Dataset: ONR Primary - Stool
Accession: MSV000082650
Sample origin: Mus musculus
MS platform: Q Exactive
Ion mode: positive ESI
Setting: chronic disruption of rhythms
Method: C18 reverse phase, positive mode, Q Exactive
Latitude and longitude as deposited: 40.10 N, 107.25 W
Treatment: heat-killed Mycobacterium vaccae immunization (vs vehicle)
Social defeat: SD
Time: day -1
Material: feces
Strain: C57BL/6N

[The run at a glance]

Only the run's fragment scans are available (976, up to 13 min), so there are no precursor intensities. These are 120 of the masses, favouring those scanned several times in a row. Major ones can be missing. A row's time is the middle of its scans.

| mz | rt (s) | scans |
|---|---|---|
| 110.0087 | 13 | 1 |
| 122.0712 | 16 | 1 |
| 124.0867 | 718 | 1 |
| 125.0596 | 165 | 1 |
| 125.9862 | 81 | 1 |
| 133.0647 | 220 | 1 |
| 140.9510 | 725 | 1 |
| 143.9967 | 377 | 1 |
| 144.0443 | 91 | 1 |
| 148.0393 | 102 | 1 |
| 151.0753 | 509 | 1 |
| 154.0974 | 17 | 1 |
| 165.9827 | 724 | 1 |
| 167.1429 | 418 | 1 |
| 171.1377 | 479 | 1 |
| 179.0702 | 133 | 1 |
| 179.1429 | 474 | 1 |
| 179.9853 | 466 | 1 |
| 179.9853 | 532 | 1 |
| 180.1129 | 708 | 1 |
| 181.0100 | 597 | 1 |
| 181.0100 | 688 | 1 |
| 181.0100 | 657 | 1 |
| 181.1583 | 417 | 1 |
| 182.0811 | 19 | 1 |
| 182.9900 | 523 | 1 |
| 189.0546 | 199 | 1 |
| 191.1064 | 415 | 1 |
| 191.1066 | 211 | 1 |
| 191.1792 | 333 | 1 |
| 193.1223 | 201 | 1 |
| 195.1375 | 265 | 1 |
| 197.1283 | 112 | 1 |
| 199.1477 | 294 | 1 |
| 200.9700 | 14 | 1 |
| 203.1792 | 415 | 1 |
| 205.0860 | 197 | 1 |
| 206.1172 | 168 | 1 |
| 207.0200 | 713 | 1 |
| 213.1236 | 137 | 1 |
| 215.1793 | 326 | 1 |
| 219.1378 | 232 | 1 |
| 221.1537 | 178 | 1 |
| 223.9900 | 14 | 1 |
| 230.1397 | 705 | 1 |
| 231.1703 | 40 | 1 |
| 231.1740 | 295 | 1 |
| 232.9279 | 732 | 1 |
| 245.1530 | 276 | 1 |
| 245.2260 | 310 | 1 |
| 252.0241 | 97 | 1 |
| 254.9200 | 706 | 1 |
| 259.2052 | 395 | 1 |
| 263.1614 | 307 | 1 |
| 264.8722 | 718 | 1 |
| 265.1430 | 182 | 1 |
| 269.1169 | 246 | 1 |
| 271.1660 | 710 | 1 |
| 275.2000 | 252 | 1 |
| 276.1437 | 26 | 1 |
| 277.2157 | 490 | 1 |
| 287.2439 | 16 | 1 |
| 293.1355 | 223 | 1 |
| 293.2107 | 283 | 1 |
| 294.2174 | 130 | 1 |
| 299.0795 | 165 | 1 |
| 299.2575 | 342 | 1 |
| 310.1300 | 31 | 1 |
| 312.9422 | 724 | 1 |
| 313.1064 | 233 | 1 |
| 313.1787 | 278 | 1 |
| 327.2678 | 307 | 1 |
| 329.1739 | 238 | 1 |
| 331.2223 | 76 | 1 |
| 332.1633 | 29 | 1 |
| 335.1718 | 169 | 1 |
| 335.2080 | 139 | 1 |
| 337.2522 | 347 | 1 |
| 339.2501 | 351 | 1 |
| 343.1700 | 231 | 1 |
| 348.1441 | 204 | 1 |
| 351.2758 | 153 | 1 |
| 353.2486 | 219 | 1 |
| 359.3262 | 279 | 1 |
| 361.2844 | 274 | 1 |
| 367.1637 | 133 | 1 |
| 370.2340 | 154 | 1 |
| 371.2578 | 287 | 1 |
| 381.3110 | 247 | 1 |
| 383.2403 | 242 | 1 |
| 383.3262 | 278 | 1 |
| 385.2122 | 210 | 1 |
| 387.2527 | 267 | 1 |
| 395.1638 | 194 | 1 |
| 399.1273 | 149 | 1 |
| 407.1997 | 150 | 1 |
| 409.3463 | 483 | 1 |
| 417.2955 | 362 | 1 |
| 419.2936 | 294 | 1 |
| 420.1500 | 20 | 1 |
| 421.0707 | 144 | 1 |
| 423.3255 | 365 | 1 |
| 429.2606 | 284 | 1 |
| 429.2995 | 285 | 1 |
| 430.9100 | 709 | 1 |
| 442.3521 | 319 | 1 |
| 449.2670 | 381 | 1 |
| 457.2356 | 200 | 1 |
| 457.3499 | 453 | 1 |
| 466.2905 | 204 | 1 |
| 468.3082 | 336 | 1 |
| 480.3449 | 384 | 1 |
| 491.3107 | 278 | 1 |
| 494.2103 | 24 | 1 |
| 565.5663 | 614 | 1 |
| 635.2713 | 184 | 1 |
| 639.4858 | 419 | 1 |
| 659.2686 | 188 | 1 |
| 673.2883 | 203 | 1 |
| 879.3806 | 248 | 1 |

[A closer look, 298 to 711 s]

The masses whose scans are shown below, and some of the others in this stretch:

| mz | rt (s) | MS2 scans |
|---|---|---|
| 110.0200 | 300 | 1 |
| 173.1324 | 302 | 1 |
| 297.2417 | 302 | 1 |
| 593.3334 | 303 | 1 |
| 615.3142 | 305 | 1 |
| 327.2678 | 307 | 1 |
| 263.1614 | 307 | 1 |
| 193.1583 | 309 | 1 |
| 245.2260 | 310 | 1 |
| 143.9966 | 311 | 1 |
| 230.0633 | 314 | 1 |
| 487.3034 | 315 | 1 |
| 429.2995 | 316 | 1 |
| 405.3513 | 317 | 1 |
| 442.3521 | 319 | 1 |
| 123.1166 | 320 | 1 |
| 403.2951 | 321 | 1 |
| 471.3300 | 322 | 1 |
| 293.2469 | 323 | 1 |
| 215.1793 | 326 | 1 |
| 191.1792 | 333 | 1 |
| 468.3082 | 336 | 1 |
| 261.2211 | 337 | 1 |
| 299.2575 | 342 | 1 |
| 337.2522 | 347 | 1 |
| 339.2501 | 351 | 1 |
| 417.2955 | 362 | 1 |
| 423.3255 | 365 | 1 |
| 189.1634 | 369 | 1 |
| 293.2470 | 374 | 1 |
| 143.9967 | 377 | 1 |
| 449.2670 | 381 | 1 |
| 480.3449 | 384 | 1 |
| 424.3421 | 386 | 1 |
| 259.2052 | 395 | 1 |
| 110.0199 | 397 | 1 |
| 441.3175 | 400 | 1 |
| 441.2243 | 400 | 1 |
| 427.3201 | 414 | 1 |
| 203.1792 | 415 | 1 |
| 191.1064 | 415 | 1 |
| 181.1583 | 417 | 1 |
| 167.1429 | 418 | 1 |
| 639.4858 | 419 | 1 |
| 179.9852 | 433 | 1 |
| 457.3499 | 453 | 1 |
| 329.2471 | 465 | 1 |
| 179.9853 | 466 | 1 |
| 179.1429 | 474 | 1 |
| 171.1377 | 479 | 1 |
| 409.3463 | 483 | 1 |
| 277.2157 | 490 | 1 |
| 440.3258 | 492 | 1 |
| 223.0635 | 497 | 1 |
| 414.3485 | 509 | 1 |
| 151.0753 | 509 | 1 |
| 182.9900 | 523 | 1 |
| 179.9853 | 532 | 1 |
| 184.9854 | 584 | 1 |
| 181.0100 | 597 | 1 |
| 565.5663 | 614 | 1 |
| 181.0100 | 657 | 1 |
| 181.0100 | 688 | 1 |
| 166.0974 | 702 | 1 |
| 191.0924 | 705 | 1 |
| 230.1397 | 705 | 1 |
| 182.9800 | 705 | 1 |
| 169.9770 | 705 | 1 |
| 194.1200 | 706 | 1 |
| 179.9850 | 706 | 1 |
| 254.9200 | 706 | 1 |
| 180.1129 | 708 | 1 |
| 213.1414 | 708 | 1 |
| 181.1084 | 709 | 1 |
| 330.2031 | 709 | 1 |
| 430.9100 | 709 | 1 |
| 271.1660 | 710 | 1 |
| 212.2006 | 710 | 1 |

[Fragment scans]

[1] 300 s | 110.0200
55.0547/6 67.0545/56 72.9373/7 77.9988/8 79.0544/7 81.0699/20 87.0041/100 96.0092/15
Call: Reads as inorganic or metal-containing ion. A better scan would help confirm this.

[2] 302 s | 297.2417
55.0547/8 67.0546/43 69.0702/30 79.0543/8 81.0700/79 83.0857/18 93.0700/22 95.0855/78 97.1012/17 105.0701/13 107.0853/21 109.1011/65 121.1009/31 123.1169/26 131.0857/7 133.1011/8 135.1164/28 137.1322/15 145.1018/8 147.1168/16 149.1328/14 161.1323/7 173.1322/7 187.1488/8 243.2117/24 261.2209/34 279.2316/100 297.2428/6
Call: A weak lead: FA 18:1;O2, C18H34O4, [M+H-H2O]+.
Annotated peaks:
- 55.0547 = C4H7+
- 67.0546 = C5H7+
- 69.0702 = C5H9+
- 79.0543 = C6H7+
- 81.0700 = C6H9+
- 83.0857 = C6H11+
- 93.0700 = C7H9+
- 95.0855 = C7H11+
- 97.1012 = C7H13+
- 105.0701 = C8H9+
- 107.0853 = C8H11+
- 109.1011 = C8H13+
- 121.1009 = C9H13+
- 123.1169 = C9H15+
- 131.0857 = C10H11+
- 133.1011 = C10H13+
- 135.1164 = C10H15+
- 137.1322 = C10H17+
- 145.1018 = C11H13+
- 147.1168 = C11H15+
- 149.1328 = C11H17+
- 161.1323 = C12H17+
- 243.2117 = C18H27+ loss of 3 H2O
- 261.2209 = C18H29O+ loss of 2 H2O
- 279.2316 = C18H31O2+ loss of H2O
- 297.2428 = precursor

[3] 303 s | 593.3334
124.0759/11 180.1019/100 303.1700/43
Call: [M+H]+ of C33H44N4O6; best candidate, uncertain: Urobilinogen, CCC1=C(C)C(Cc2[nH]c(Cc3[nH]c(CC4NC(=O)C(C)=C4CC)c(C)c3CCC(=O)O)c(CCC(=O)O)c2C)NC1=O. Likely class: Tetrapyrroles and derivatives.
Chance of each structure for C33H44N4O6 [M+H]+:
- Urobilinogen, CCC1=C(C)C(Cc2[nH]c(Cc3[nH]c(CC4NC(=O)C(C)=C4CC)c(C)c3CCC(=O)O)c(CCC(=O)O)c2C)NC1=O: 0.70
- CCC1=C(C)C(Cc2[nH]c(Cc3[nH]c(CC4NC(=O)C(CC)=C4C)c(C)c3CCC(=O)O)c(CCC(=O)O)c2C)NC1=O: 0.06
- other: 0.24
Annotated peaks:
- 124.0759 = C7H10NO+
- 180.1019 = C10H14NO2+
- 303.1700 = C17H23N2O3+

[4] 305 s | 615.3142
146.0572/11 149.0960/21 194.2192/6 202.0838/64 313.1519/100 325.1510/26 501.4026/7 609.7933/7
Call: Comes out with scan 3, and together they fit one molecule, C33H44N4O6, as [M+H]+ there and [M+Na]+ here. [M+Na]+ of C33H44N4O6, probably Urobilinogen, CCC1=C(C)C(Cc2[nH]c(Cc3[nH]c(CC4NC(=O)C(C)=C4CC)c(C)c3CCC(=O)O)c(CCC(=O)O)c2C)NC1=O. Likely class: Tetrapyrroles and derivatives.
Chance of each structure for C33H44N4O6 [M+Na]+:
- Urobilinogen, CCC1=C(C)C(Cc2[nH]c(Cc3[nH]c(CC4NC(=O)C(C)=C4CC)c(C)c3CCC(=O)O)c(CCC(=O)O)c2C)NC1=O: 0.72
- CCC1=C(C)C(Cc2[nH]c(Cc3[nH]c(CC4NC(=O)C(CC)=C4C)c(C)c3CCC(=O)O)c(CCC(=O)O)c2C)NC1=O: 0.08
- other: 0.20
Annotated peaks:
- 146.0572 = C7H9NNaO+
- 149.0960 = C10H13O+
- 202.0838 = C10H13NNaO2+

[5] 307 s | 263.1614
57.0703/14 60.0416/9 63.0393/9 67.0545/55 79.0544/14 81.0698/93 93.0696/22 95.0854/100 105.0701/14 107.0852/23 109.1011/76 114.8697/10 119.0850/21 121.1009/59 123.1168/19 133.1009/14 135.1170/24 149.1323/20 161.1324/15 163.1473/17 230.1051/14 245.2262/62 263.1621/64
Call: Tentative composition C14H24NaO3+.
Annotated peaks:
- 57.0703 = C4H9+
- 67.0545 = C5H7+
- 79.0544 = C6H7+
- 81.0698 = C6H9+
- 93.0696 = C7H9+
- 95.0854 = C7H11+
- 105.0701 = C8H9+
- 107.0852 = C8H11+
- 109.1011 = C8H13+
- 119.0850 = C9H11+
- 121.1009 = C9H13+
- 123.1168 = C9H15+
- 133.1009 = C10H13+
- 135.1170 = C10H15+
- 149.1323 = C11H17+
- 161.1324 = C12H17+
- 163.1473 = C12H19+
- 263.1621 = precursor

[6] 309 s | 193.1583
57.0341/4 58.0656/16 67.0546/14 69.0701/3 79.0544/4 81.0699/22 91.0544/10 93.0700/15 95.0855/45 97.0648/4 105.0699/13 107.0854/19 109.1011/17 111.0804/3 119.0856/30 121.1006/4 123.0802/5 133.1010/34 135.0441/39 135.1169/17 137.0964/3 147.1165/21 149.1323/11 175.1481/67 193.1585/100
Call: C13H21O+; most likely C13H20O as [M+H]+. No structure assigned.
Annotated peaks:
- 57.0341 = C3H5O+
- 67.0546 = C5H7+
- 69.0701 = C5H9+
- 79.0544 = C6H7+
- 81.0699 = C6H9+
- 91.0544 = C7H7+
- 93.0700 = C7H9+
- 95.0855 = C7H11+ loss of C6H10O
- 97.0648 = C6H9O+ loss of C7H12
- 105.0699 = C8H9+ loss of C5H12O
- 107.0854 = C8H11+ loss of C5H10O
- 109.1011 = C8H13+ loss of C5H8O
- 111.0804 = C7H11O+ loss of C6H10
- 119.0856 = C9H11+ loss of C4H10O
- 121.1006 = C9H13+ loss of C4H8O
- 123.0802 = C8H11O+ loss of C5H10
- 133.1010 = C10H13+ loss of C3H8O
- 135.1169 = C10H15+ loss of C3H6O
- 137.0964 = C9H13O+ loss of C4H8
- 147.1165 = C11H15+ loss of C2H6O
- 149.1323 = C11H17+ loss of C2H4O
- 175.1481 = C13H19+ loss of H2O
- 193.1585 = precursor

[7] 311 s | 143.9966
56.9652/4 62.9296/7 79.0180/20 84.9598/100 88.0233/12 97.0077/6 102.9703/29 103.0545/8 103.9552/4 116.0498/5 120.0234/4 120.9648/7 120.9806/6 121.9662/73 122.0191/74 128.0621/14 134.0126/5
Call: Reads as inorganic or metal-containing ion.

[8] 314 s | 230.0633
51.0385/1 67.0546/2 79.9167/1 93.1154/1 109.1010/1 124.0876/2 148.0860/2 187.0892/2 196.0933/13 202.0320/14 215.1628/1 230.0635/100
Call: Tentative composition C13H12NOS+. A better scan would help confirm this.

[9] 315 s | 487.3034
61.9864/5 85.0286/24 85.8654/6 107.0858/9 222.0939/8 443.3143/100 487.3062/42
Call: C27H44NaO6+; most likely C27H44O6 as [M+Na]+. No structure assigned. Likely class: Steroids and steroid derivatives. A better scan would help confirm this.
Annotated peaks:
- 85.0286 = C4H5O2+
- 107.0858 = C8H11+
- 443.3143 = C26H44NaO4+ loss of CO2
- 487.3062 = precursor

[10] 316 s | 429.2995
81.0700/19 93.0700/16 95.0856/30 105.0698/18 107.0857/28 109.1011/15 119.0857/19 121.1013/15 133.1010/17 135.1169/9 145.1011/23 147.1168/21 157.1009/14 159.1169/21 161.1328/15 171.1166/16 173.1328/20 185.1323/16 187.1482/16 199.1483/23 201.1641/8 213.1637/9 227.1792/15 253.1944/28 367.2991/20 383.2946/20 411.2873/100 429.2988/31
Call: The ion is C27H41O4+.
Annotated peaks:
- 81.0700 = C6H9+
- 93.0700 = C7H9+
- 95.0856 = C7H11+
- 105.0698 = C8H9+
- 107.0857 = C8H11+
- 109.1011 = C8H13+
- 119.0857 = C9H11+
- 121.1013 = C9H13+
- 133.1010 = C10H13+
- 135.1169 = C10H15+
- 145.1011 = C11H13+
- 147.1168 = C11H15+
- 157.1009 = C12H13+
- 159.1169 = C12H15+
- 161.1328 = C12H17+
- 171.1166 = C13H15+
- 173.1328 = C13H17+
- 185.1323 = C14H17+
- 187.1482 = C14H19+
- 199.1483 = C15H19+
- 201.1641 = C15H21+
- 213.1637 = C16H21+
- 227.1792 = C17H23+
- 253.1944 = C19H25+
- 367.2991 = C26H39O+ loss of CH2O3
- 383.2946 = C26H39O2+ loss of CH2O2
- 429.2988 = precursor

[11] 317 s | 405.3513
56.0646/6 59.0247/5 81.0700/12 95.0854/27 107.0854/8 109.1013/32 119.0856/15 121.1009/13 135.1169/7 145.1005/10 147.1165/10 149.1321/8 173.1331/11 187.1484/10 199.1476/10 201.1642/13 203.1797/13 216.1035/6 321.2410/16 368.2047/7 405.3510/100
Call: Tentative composition C30H45+.
Annotated peaks:
- 81.0700 = C6H9+
- 95.0854 = C7H11+
- 107.0854 = C8H11+
- 109.1013 = C8H13+
- 119.0856 = C9H11+
- 121.1009 = C9H13+
- 135.1169 = C10H15+
- 145.1005 = C11H13+
- 147.1165 = C11H15+
- 149.1321 = C11H17+
- 173.1331 = C13H17+
- 187.1484 = C14H19+
- 199.1476 = C15H19+
- 201.1642 = C15H21+
- 203.1797 = C15H23+
- 405.3510 = precursor

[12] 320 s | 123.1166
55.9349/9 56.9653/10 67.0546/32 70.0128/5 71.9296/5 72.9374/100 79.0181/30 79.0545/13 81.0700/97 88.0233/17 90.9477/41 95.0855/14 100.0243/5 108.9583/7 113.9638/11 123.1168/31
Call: The ion is C9H15+.

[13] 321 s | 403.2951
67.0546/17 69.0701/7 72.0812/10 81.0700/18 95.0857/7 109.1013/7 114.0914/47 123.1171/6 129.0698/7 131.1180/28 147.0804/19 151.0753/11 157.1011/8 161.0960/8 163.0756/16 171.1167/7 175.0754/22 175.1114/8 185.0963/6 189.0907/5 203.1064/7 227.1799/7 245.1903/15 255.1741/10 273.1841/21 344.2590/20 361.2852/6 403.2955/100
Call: Tentative composition C24H39N2O3+.
Annotated peaks:
- 67.0546 = C5H7+
- 69.0701 = C5H9+
- 72.0812 = C4H10N+
- 81.0700 = C6H9+
- 95.0857 = C7H11+
- 109.1013 = C8H13+
- 114.0914 = C6H12NO+
- 123.1171 = C9H15+
- 129.0698 = C10H9+
- 131.1180 = C6H15N2O+
- 147.0804 = C10H11O+
- 151.0753 = C9H11O2+
- 157.1011 = C12H13+
- 161.0960 = C11H13O+
- 163.0756 = C10H11O2+
- 171.1167 = C13H15+
- 175.0754 = C11H11O2+
- 175.1114 = C12H15O+
- 185.0963 = C13H13O+
- 189.0907 = C12H13O2+
- 203.1064 = C13H15O2+
- 227.1799 = C17H23+
- 245.1903 = C17H25O+
- 255.1741 = C18H23O+
- 273.1841 = C18H25O2+
- 344.2590 = C22H34NO2+ loss of C2H5NO
- 361.2852 = C22H37N2O2+ loss of C2H2O
- 403.2955 = precursor

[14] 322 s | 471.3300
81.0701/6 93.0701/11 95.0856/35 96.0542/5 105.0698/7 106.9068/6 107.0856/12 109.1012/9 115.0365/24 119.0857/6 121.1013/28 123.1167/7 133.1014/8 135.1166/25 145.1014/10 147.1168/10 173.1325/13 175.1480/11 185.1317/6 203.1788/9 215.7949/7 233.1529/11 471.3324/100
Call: Formula candidates: C26H47O7+ 0.27; C24H48NaO7+ 0.09. By mass alone: 173.1325 C13H17+, 147.1168 C11H15+, 145.1014 C11H13+, 135.1166 C10H15+, 133.1014 C10H13+, 123.1167 C9H15+, 121.1013 C9H13+, 119.0857 C9H11+, 109.1012 C8H13+, 107.0856 C8H11+, 105.0698 C8H9+, 95.0856 C7H11+, 93.0701 C7H9+, 81.0701 C6H9+.

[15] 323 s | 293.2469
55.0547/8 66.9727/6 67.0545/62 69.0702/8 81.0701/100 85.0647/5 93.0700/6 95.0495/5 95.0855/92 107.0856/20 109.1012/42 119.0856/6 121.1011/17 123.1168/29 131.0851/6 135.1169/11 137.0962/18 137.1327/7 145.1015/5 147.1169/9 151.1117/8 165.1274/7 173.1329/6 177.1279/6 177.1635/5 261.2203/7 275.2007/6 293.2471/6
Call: A weak lead: FA 18:3 methyl ester, C19H32O2, [M+H]+.
Annotated peaks:
- 55.0547 = C4H7+
- 67.0545 = C5H7+
- 69.0702 = C5H9+
- 81.0701 = C6H9+
- 85.0647 = C5H9O+
- 93.0700 = C7H9+
- 95.0495 = C6H7O+
- 95.0855 = C7H11+
- 107.0856 = C8H11+
- 109.1012 = C8H13+
- 119.0856 = C9H11+
- 121.1011 = C9H13+
- 123.1168 = C9H15+
- 131.0851 = C10H11+
- 135.1169 = C10H15+
- 137.0962 = C9H13O+
- 137.1327 = C10H17+
- 145.1015 = C11H13+
- 147.1169 = C11H15+
- 151.1117 = C10H15O+
- 165.1274 = C11H17O+
- 177.1279 = C12H17O+
- 177.1635 = C13H21+
- 261.2203 = C18H29O+ loss of CH4O
- 293.2471 = precursor

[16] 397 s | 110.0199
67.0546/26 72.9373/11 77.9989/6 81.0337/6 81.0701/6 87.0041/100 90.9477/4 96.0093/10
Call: No confident match or formula.

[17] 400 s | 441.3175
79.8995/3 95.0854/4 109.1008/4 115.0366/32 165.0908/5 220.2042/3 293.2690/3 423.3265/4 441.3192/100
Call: By mass alone: 109.1008 C8H13+, 95.0854 C7H11+.

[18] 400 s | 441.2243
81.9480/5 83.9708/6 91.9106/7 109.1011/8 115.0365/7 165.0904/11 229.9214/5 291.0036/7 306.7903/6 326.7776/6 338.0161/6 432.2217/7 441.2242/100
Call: Tentatively COCC(Cc1ccc(OC)c(OC)c1)C(COC)Cc1ccc(OC)c(OC)c1 or a related isomer (C24H34O6, [M+Na]+).

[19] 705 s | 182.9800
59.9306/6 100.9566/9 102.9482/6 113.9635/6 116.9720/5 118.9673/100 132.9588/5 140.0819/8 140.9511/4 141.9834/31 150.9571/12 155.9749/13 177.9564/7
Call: Reads as inorganic or metal-containing ion.

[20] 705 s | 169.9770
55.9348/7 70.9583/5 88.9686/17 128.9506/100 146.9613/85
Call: Reads as inorganic or metal-containing ion.

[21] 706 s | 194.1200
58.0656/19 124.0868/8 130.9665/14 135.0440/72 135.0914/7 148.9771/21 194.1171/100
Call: By mass alone: 58.0656 C3H8N+.

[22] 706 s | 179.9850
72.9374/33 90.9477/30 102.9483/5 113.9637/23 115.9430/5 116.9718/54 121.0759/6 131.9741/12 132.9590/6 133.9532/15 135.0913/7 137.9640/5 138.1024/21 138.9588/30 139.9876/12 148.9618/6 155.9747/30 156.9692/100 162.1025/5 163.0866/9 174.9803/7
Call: Reads as inorganic or metal-containing ion.

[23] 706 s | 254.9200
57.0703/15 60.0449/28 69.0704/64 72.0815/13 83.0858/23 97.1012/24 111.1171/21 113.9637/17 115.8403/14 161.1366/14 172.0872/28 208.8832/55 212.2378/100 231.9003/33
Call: Reads as inorganic or metal-containing ion. A better scan would help confirm this.

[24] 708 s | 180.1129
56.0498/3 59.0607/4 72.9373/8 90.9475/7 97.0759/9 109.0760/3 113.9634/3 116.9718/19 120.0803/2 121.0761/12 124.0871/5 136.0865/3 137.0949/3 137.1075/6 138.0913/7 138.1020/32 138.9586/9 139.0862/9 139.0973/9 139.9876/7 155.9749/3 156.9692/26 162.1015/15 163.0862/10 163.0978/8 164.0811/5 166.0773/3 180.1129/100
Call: Tentative composition C9H14N3O+. A better scan would help confirm this.

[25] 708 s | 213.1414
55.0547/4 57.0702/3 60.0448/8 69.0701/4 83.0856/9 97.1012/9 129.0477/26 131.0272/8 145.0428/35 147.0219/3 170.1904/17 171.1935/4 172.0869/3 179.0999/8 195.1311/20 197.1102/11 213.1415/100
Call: Neutral losses: H2O to 195.1311. By mass alone: 97.1012 C7H13+, 83.0856 C6H11+, 69.0701 C5H9+, 57.0702 C4H9+, 55.0547 C4H7+.

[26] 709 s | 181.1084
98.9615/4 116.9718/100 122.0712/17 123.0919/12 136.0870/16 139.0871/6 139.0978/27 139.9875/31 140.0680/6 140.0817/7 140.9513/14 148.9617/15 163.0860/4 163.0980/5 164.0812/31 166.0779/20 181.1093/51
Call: Tentative composition C8H13N4O+. Another ion of the same compound would help confirm this.

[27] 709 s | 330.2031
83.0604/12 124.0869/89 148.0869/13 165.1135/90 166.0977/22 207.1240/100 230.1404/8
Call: Tentative composition C16H24N7O+. Another ion of the same compound would help confirm this.
Annotated peaks:
- 83.0604 = C4H7N2+
- 124.0869 = C6H10N3+
- 148.0869 = C8H10N3+
- 165.1135 = C8H13N4+
- 166.0977 = C8H12N3O+
- 207.1240 = C10H15N4O+
- 230.1404 = C12H16N5+

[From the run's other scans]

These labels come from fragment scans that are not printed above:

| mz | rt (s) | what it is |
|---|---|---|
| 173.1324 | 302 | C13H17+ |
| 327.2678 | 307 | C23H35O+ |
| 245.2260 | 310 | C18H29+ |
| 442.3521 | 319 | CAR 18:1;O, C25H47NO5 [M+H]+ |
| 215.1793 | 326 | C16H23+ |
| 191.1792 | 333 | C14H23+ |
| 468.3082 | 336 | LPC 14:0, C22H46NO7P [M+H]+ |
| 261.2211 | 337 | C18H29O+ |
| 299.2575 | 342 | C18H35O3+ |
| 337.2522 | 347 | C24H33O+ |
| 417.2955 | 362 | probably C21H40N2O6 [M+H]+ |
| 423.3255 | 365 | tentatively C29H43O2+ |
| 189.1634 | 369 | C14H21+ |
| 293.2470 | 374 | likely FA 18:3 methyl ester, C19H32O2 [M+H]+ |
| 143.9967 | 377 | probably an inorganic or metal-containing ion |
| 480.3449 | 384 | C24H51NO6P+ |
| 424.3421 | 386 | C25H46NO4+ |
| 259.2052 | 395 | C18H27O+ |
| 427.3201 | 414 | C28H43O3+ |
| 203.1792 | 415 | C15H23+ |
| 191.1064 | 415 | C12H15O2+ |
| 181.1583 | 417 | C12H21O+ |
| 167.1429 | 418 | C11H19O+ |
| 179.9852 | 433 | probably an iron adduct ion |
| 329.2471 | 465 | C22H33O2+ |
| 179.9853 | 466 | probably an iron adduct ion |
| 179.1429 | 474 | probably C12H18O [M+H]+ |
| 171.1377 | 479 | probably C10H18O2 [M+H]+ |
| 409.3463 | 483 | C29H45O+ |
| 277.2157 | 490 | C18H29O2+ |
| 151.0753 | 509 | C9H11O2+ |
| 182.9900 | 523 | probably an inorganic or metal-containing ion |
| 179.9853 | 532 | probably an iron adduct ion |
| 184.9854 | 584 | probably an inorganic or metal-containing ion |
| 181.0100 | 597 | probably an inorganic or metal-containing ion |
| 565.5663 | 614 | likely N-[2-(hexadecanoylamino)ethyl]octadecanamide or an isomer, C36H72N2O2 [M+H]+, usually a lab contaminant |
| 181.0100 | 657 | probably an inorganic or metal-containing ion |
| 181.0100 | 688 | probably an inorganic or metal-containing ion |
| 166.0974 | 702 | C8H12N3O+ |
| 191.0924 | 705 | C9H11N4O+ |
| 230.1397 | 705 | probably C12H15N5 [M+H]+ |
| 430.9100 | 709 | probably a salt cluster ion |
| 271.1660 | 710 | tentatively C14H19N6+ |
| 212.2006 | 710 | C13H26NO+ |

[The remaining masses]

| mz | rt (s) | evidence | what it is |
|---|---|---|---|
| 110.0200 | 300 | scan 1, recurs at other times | probably an inorganic or metal-containing ion (perhaps background, or a peak's tail) |
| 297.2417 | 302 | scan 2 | tentatively FA 18:1;O2, C18H34O4 [M+H-H2O]+ |
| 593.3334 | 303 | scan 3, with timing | probably [M+H]+ of the molecule that gives 615.3142 (likely Urobilinogen) |
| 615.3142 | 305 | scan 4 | likely Urobilinogen, C33H44N4O6 [M+Na]+ |
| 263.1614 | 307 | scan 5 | tentatively C14H24NaO3+ |
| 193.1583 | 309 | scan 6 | probably C13H20O [M+H]+ |
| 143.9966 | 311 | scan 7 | probably an inorganic or metal-containing ion |
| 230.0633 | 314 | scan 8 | tentatively C13H12NOS+ |
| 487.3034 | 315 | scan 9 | probably C27H44O6 [M+Na]+ |
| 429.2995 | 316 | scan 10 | C27H41O4+ |
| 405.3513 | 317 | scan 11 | tentatively C30H45+ |
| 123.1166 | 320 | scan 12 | probably C9H15+ |
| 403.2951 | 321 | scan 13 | tentatively C24H39N2O3+ |
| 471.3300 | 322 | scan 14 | unassigned |
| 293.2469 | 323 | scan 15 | tentatively FA 18:3 methyl ester, C19H32O2 [M+H]+ |
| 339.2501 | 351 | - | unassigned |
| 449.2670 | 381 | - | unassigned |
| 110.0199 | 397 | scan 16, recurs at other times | unassigned (perhaps background, or a peak's tail) |
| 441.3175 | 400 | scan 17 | unassigned |
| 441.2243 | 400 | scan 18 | tentatively COCC(Cc1ccc(OC)c(OC)c1)C(COC)Cc1ccc(OC)c(OC)c1 or an isomer, C24H34O6 [M+Na]+ |
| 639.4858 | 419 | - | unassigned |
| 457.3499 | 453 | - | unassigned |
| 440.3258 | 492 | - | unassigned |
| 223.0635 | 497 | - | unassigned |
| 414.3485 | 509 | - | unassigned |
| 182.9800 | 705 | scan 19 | probably an inorganic or metal-containing ion |
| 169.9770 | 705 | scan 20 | probably an inorganic or metal-containing ion |
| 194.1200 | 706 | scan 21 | unassigned |
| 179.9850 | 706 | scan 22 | probably an inorganic or metal-containing ion |
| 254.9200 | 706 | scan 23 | probably an inorganic or metal-containing ion |
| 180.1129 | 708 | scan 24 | tentatively C9H14N3O+ |
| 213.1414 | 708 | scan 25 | unassigned |
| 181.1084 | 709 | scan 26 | tentatively C8H13N4O+ |
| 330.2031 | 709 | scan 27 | tentatively C16H24N7O+ |

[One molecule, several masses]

- At 305 s, 2 masses probably come from one molecule, likely Urobilinogen (C33H44N4O6): 615.3142 [M+Na]+ and 593.3334 [M+H]+.